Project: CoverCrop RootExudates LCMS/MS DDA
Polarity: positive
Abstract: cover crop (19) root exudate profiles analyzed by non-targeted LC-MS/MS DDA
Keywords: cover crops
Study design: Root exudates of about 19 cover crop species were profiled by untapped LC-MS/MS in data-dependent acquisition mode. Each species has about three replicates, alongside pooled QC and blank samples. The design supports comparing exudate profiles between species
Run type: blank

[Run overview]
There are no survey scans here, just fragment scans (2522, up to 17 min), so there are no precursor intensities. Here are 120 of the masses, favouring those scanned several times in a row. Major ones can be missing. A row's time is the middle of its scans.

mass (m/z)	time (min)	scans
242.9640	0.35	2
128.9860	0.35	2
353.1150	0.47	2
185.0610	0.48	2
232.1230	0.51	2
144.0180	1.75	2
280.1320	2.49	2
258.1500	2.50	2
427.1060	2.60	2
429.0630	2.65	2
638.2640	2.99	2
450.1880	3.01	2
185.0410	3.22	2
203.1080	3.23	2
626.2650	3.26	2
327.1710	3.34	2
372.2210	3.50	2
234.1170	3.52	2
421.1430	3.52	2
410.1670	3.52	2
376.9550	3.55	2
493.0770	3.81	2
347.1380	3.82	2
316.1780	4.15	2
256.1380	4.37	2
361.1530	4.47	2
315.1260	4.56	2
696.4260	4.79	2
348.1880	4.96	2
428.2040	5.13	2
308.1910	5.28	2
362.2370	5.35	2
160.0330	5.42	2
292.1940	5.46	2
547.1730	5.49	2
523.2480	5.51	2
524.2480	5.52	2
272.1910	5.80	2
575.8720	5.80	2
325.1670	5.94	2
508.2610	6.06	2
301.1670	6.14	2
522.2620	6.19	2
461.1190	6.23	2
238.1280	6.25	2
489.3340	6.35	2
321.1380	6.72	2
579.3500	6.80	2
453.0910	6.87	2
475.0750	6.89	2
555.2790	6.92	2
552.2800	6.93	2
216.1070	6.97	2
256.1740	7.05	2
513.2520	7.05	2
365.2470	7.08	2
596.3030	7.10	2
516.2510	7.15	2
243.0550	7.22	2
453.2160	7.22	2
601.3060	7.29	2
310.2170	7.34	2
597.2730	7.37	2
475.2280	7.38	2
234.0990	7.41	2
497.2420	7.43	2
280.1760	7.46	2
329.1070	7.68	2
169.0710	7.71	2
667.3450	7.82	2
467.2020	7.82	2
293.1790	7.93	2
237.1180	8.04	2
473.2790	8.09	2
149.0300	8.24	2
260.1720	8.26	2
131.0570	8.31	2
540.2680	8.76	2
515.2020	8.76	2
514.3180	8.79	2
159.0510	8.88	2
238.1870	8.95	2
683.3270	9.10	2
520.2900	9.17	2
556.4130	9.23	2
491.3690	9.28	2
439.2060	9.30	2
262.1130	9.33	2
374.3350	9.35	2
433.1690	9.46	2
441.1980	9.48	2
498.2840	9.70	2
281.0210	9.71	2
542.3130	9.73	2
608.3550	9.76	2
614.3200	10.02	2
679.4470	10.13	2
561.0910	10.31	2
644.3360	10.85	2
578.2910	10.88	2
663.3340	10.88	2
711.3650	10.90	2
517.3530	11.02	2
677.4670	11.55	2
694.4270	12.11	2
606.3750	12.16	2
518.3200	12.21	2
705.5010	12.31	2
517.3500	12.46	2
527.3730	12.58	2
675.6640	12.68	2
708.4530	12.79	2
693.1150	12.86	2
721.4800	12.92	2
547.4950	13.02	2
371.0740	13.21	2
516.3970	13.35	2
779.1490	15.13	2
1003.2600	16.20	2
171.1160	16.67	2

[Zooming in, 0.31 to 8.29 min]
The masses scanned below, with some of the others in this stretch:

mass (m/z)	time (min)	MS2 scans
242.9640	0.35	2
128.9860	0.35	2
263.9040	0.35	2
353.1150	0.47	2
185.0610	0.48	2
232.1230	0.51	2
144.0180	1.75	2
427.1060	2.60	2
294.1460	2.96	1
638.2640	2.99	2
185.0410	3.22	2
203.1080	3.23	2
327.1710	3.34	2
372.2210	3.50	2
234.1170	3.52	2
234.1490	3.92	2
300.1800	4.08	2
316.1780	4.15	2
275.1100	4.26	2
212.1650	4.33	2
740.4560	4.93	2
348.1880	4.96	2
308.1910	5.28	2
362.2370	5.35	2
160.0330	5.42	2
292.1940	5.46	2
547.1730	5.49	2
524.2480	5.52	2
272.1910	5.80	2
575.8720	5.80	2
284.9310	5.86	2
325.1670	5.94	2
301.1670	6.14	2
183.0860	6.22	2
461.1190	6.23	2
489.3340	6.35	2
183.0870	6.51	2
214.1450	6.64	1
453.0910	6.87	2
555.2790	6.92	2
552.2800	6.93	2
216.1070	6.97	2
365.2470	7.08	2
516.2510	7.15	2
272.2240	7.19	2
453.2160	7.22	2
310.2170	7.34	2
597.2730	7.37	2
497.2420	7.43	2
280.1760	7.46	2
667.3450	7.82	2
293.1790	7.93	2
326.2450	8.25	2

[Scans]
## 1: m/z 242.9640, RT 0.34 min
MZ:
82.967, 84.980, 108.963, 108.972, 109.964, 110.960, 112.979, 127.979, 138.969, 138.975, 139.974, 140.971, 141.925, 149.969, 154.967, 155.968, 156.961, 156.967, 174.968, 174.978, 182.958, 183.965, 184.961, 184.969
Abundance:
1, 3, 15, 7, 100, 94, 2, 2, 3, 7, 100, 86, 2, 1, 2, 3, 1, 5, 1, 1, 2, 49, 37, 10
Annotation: Likely inorganic or metal-containing ion. Estimated probability 0.80.

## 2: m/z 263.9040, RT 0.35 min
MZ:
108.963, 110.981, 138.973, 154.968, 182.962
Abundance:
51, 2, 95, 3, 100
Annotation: Likely inorganic or metal-containing ion. Estimated probability 0.80.

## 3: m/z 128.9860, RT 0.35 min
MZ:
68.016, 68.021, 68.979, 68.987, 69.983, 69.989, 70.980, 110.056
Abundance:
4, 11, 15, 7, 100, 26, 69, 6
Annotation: Likely inorganic or metal-containing ion. Estimated probability 0.80.

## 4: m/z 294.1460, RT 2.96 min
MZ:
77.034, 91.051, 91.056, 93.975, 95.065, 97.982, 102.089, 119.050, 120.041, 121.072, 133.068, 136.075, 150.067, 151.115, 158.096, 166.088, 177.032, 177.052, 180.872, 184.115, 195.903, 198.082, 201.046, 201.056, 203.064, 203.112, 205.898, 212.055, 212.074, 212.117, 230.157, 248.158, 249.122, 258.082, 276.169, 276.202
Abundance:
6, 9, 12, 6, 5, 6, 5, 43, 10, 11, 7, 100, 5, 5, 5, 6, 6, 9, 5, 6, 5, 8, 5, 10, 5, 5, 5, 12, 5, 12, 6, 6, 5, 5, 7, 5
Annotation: Ion formula probably C14H20N3O4+. Estimated probability 0.60.
Possible structures for C14H19N3O4 [M+H]+ (probability):
- CC(=O)NC(Cc1ccc(O)cc1)C(=O)NC(C)C(N)=O, p=0.10
- something else, p=0.90
Peak assignments:
- 91.051 C2H7N2O2+
- 119.050 C8H7O+ (loss of C6H13N3O3)
- 136.075 C8H10NO+ (loss of C6H10N2O3)
- 150.067 C7H8N3O+ (loss of C7H12O3)
- 158.096 C11H12N+ (loss of C3H8N2O4)
- 166.088 C9H12NO2+ (loss of C5H8N2O2)
- 201.056 C12H9O3+
- 212.117 C13H14N3+
- 249.122 C13H17N2O3+ (loss of CH3NO)

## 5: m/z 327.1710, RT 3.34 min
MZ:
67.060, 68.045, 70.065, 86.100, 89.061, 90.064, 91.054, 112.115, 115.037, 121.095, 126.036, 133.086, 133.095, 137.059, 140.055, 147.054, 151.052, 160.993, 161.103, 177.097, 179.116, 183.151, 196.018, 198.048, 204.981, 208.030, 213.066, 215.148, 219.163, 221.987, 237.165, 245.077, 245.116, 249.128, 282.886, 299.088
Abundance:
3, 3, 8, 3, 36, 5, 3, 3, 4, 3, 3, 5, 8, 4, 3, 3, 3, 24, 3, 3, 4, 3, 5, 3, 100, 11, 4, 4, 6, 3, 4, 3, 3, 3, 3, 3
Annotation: Ion formula probably C19H23N2O3+. The call may need more than this one scan. Some main peaks are unassigned, so the spectrum may be mixed.

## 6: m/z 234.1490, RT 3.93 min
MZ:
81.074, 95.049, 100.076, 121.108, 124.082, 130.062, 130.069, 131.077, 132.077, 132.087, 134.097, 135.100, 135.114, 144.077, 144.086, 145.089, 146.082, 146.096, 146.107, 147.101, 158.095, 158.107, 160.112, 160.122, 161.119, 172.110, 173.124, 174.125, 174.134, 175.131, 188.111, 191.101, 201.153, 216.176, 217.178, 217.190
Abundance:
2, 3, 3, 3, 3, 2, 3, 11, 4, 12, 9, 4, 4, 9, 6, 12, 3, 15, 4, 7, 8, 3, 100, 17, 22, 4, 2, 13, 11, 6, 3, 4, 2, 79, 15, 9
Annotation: Ion formula probably C14H20NO2+.

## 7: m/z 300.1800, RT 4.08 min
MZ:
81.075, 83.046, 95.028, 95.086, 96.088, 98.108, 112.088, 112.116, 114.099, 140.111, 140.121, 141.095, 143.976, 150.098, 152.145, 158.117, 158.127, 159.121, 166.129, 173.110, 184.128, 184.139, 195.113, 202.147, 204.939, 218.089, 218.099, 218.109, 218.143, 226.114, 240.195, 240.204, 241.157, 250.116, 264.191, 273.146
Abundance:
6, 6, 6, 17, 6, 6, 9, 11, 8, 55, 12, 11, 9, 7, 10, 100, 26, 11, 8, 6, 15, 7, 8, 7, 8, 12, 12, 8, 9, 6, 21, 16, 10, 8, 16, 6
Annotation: Ion formula probably C15H26NO5+. Some main peaks are unassigned, so the spectrum may be mixed.

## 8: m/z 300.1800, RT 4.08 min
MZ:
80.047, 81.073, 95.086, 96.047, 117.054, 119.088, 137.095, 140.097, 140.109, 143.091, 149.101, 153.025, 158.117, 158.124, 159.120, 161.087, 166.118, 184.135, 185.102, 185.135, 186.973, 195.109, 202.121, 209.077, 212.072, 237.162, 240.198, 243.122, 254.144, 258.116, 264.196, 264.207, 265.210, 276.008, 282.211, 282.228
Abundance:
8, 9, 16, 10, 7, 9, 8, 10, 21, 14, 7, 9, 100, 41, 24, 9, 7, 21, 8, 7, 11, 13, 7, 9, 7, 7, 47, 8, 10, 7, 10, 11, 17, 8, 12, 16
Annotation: Ion formula probably C15H26NO5+. Estimated probability 0.60.
Peak assignments:
- 95.086 C7H11+
- 117.054 C5H9O3+ (loss of C10H17NO2)
- 137.095 C9H13O+ (loss of C6H13NO4)
- 158.117 C8H16NO2+ (loss of C7H10O3)
- 184.135 C10H18NO2+ (loss of C5H8O3)
- 202.121 C13H16NO+
- 243.122 C12H19O5+ (loss of C3H7N)

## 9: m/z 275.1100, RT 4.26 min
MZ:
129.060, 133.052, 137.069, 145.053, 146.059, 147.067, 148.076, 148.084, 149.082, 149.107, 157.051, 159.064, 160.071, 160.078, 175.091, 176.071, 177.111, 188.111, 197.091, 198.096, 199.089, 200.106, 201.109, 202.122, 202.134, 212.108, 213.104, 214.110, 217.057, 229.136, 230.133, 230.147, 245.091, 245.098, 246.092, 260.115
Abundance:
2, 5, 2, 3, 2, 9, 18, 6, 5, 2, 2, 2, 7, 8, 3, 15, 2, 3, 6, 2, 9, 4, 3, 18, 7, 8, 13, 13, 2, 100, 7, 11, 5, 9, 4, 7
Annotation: Likely calcium adduct ion: CaC13H19N2O2+. Estimated probability 0.57.

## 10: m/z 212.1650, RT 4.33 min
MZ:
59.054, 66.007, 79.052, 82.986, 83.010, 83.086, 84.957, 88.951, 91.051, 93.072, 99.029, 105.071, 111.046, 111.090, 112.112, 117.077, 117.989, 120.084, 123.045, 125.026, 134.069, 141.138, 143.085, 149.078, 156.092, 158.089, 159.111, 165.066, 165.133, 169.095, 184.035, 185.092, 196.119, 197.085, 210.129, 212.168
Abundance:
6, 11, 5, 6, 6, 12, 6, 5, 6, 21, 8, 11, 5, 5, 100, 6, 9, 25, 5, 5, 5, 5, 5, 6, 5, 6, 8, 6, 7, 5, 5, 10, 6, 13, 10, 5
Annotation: Ion formula probably C12H22NO2+. Estimated probability 0.82.
Peak assignments:
- 83.086 C6H11+ (loss of C6H11NO2)
- 105.071 C8H9+
- 112.112 C7H14N+ (loss of C5H8O2)

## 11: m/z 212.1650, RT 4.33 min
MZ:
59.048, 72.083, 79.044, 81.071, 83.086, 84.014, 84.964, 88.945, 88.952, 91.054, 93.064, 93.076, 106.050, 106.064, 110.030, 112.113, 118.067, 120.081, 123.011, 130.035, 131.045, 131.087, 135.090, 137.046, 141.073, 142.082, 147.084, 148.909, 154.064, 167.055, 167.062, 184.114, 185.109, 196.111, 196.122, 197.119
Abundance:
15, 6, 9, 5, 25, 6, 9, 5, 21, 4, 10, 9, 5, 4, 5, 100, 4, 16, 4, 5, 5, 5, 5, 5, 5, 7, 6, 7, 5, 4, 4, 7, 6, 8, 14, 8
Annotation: Ion formula probably C12H22NO2+. This scan alone may not settle the call. Estimated probability 0.80.
Peak assignments:
- 59.048 C3H7O+ (loss of C9H15NO)
- 81.071 C6H9+ (loss of C6H13NO2)
- 83.086 C6H11+ (loss of C6H11NO2)
- 91.054 C7H7+
- 106.064 C7H8N+
- 112.113 C7H14N+ (loss of C5H8O2)
- 131.087 C10H11+

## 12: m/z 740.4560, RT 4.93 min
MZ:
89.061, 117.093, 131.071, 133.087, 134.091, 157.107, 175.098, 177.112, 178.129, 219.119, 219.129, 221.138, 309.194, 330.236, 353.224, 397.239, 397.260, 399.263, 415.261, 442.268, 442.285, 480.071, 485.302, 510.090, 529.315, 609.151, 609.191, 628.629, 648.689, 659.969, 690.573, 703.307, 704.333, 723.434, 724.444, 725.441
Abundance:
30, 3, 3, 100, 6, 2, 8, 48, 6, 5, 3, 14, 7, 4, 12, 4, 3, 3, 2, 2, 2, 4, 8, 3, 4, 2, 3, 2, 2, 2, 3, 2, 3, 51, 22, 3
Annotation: [M+NH4]+ of C32H66O17; best candidate, uncertain: HO-PEG16-OH, OCCOCCOCCOCCOCCOCCOCCOCCOCCOCCOCCOCCOCCOCCOCCOCCO. This scan alone may not settle the call. Estimated probability 0.64.
Possible structures for C32H66O17 [M+NH4]+ (probability):
- HO-PEG16-OH, OCCOCCOCCOCCOCCOCCOCCOCCOCCOCCOCCOCCOCCOCCOCCOCCO, p=0.64
- something else, p=0.36
Peak assignments:
- 89.061 C4H9O2+
- 133.087 C6H13O3+
- 175.098 C8H15O4+
- 177.112 C8H17O4+
- 219.119 C17H15+
- 221.138 C10H21O5+
- 353.224 C27H29+
- 723.434 C32H67O17+ (loss of NH3)

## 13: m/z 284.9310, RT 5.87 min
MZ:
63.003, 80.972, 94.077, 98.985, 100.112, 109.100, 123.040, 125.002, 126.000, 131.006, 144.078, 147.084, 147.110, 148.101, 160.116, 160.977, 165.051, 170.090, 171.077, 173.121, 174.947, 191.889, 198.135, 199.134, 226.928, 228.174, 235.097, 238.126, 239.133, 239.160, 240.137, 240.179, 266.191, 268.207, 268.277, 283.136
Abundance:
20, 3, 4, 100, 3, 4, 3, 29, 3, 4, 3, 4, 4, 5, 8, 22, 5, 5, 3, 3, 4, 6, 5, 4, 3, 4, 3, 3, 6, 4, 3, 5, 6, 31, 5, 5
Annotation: Likely inorganic or metal-containing ion. This scan alone may not settle the call. Estimated probability 0.70.

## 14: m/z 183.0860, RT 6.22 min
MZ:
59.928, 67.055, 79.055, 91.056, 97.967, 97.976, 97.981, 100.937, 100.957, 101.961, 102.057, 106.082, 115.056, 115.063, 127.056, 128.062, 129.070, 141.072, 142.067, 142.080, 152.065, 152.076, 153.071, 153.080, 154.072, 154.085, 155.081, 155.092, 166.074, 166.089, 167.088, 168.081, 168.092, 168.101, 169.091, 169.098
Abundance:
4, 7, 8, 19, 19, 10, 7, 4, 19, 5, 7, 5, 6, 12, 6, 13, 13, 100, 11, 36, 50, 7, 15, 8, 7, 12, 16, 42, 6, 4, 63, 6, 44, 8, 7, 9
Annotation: Ion formula probably C6H15O6+. Some main peaks are unassigned, so the spectrum may be mixed.

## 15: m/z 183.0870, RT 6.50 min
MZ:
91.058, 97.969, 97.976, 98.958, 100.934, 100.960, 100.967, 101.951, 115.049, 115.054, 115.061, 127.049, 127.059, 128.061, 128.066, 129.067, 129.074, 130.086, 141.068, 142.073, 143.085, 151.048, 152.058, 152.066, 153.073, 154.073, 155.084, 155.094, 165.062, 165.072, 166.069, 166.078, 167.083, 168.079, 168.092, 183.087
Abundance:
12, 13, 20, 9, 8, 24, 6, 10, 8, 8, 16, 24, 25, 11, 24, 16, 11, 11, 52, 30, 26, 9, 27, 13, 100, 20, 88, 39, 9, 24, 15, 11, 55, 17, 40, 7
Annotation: Ion formula probably C6H15O6+. Some main peaks are unassigned, so the spectrum may be mixed.

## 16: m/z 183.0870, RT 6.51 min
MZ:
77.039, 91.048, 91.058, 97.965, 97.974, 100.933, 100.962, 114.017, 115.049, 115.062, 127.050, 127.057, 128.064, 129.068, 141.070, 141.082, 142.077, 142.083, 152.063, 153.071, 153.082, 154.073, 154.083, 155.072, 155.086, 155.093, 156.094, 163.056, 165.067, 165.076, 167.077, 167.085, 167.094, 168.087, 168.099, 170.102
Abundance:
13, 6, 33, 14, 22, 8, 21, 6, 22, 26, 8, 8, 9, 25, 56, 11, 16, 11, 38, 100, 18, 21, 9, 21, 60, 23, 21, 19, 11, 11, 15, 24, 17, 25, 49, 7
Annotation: Ion formula probably C6H15O6+. Some main peaks are unassigned, so the spectrum may be mixed.

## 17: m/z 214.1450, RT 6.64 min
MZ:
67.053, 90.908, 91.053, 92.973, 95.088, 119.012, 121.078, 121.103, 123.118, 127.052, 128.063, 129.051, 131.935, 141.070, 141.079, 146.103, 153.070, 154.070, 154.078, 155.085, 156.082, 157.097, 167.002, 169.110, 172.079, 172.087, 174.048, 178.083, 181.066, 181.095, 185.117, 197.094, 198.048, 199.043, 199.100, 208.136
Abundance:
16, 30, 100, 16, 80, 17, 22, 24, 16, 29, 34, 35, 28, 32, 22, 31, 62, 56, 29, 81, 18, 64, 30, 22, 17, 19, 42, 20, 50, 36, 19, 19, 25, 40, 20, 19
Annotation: Ion formula probably C11H20NO3+.

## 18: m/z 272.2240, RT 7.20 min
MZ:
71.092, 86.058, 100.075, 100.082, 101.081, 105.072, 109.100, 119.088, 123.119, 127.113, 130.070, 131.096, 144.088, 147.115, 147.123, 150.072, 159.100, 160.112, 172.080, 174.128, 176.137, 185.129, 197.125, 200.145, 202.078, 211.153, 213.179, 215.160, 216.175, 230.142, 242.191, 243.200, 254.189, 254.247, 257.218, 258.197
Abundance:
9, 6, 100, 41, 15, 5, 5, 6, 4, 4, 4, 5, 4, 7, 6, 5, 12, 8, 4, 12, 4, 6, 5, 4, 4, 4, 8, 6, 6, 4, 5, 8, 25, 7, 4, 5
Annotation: Likely formula C15H29NO3 ([M+H]+, ion C15H30NO3+). This scan alone may not settle the call. Estimated probability 0.79.
Peak assignments:
- 100.075 C5H10NO+ (loss of C10H20O2)
- 109.100 C8H13+ (loss of C7H17NO3)
- 147.115 C11H15+
- 174.128 C12H16N+

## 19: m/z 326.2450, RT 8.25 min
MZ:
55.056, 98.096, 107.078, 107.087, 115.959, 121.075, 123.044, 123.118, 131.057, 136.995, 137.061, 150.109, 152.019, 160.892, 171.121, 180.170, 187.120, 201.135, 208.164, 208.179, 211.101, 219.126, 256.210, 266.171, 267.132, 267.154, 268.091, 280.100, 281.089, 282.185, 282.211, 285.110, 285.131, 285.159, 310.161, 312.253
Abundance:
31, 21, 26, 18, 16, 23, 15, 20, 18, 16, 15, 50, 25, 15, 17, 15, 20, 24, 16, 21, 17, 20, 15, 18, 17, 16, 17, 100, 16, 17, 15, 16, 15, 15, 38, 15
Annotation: Ion formula probably C20H33NNaO+. Another ion of the same compound would help confirm this.

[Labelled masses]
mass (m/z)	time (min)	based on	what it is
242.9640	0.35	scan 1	probably an inorganic or metal-containing ion
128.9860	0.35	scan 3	probably an inorganic or metal-containing ion
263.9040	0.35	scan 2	probably an inorganic or metal-containing ion
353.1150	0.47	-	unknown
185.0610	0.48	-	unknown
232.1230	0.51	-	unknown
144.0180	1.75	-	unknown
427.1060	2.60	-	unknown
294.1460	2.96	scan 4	tentatively C14H20N3O4+
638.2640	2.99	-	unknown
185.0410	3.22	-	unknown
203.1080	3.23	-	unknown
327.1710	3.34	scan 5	tentatively C19H23N2O3+ (the spectrum may be mixed)
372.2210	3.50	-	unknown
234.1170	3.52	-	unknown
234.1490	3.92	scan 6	tentatively C14H20NO2+
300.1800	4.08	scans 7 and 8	tentatively C15H26NO5+ (the spectrum may be mixed)
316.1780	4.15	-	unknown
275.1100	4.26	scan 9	probably a calcium adduct ion
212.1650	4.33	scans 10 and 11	tentatively C12H22NO2+
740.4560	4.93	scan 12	tentatively HO-PEG16-OH, C32H66O17 [M+NH4]+, usually a lab contaminant
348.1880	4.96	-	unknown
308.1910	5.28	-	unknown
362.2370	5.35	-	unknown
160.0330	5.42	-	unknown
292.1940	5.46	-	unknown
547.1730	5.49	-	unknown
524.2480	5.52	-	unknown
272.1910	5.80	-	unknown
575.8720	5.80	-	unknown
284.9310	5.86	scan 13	probably an inorganic or metal-containing ion
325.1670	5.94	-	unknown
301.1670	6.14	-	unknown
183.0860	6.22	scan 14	tentatively C6H15O6+ (the spectrum may be mixed)
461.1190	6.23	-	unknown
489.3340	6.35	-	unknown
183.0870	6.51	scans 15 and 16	tentatively C6H15O6+ (the spectrum may be mixed)
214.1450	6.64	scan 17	tentatively C11H20NO3+
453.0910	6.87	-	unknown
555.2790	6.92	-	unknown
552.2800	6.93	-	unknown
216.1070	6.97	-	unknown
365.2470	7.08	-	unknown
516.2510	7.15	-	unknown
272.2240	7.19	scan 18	probably C15H29NO3 [M+H]+
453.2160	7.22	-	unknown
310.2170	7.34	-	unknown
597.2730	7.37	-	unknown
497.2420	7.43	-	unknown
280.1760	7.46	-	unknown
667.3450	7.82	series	probably an ethoxylated polymer, one of a series with steps of C2H4O
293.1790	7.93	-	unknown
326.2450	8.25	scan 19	tentatively C20H33NNaO+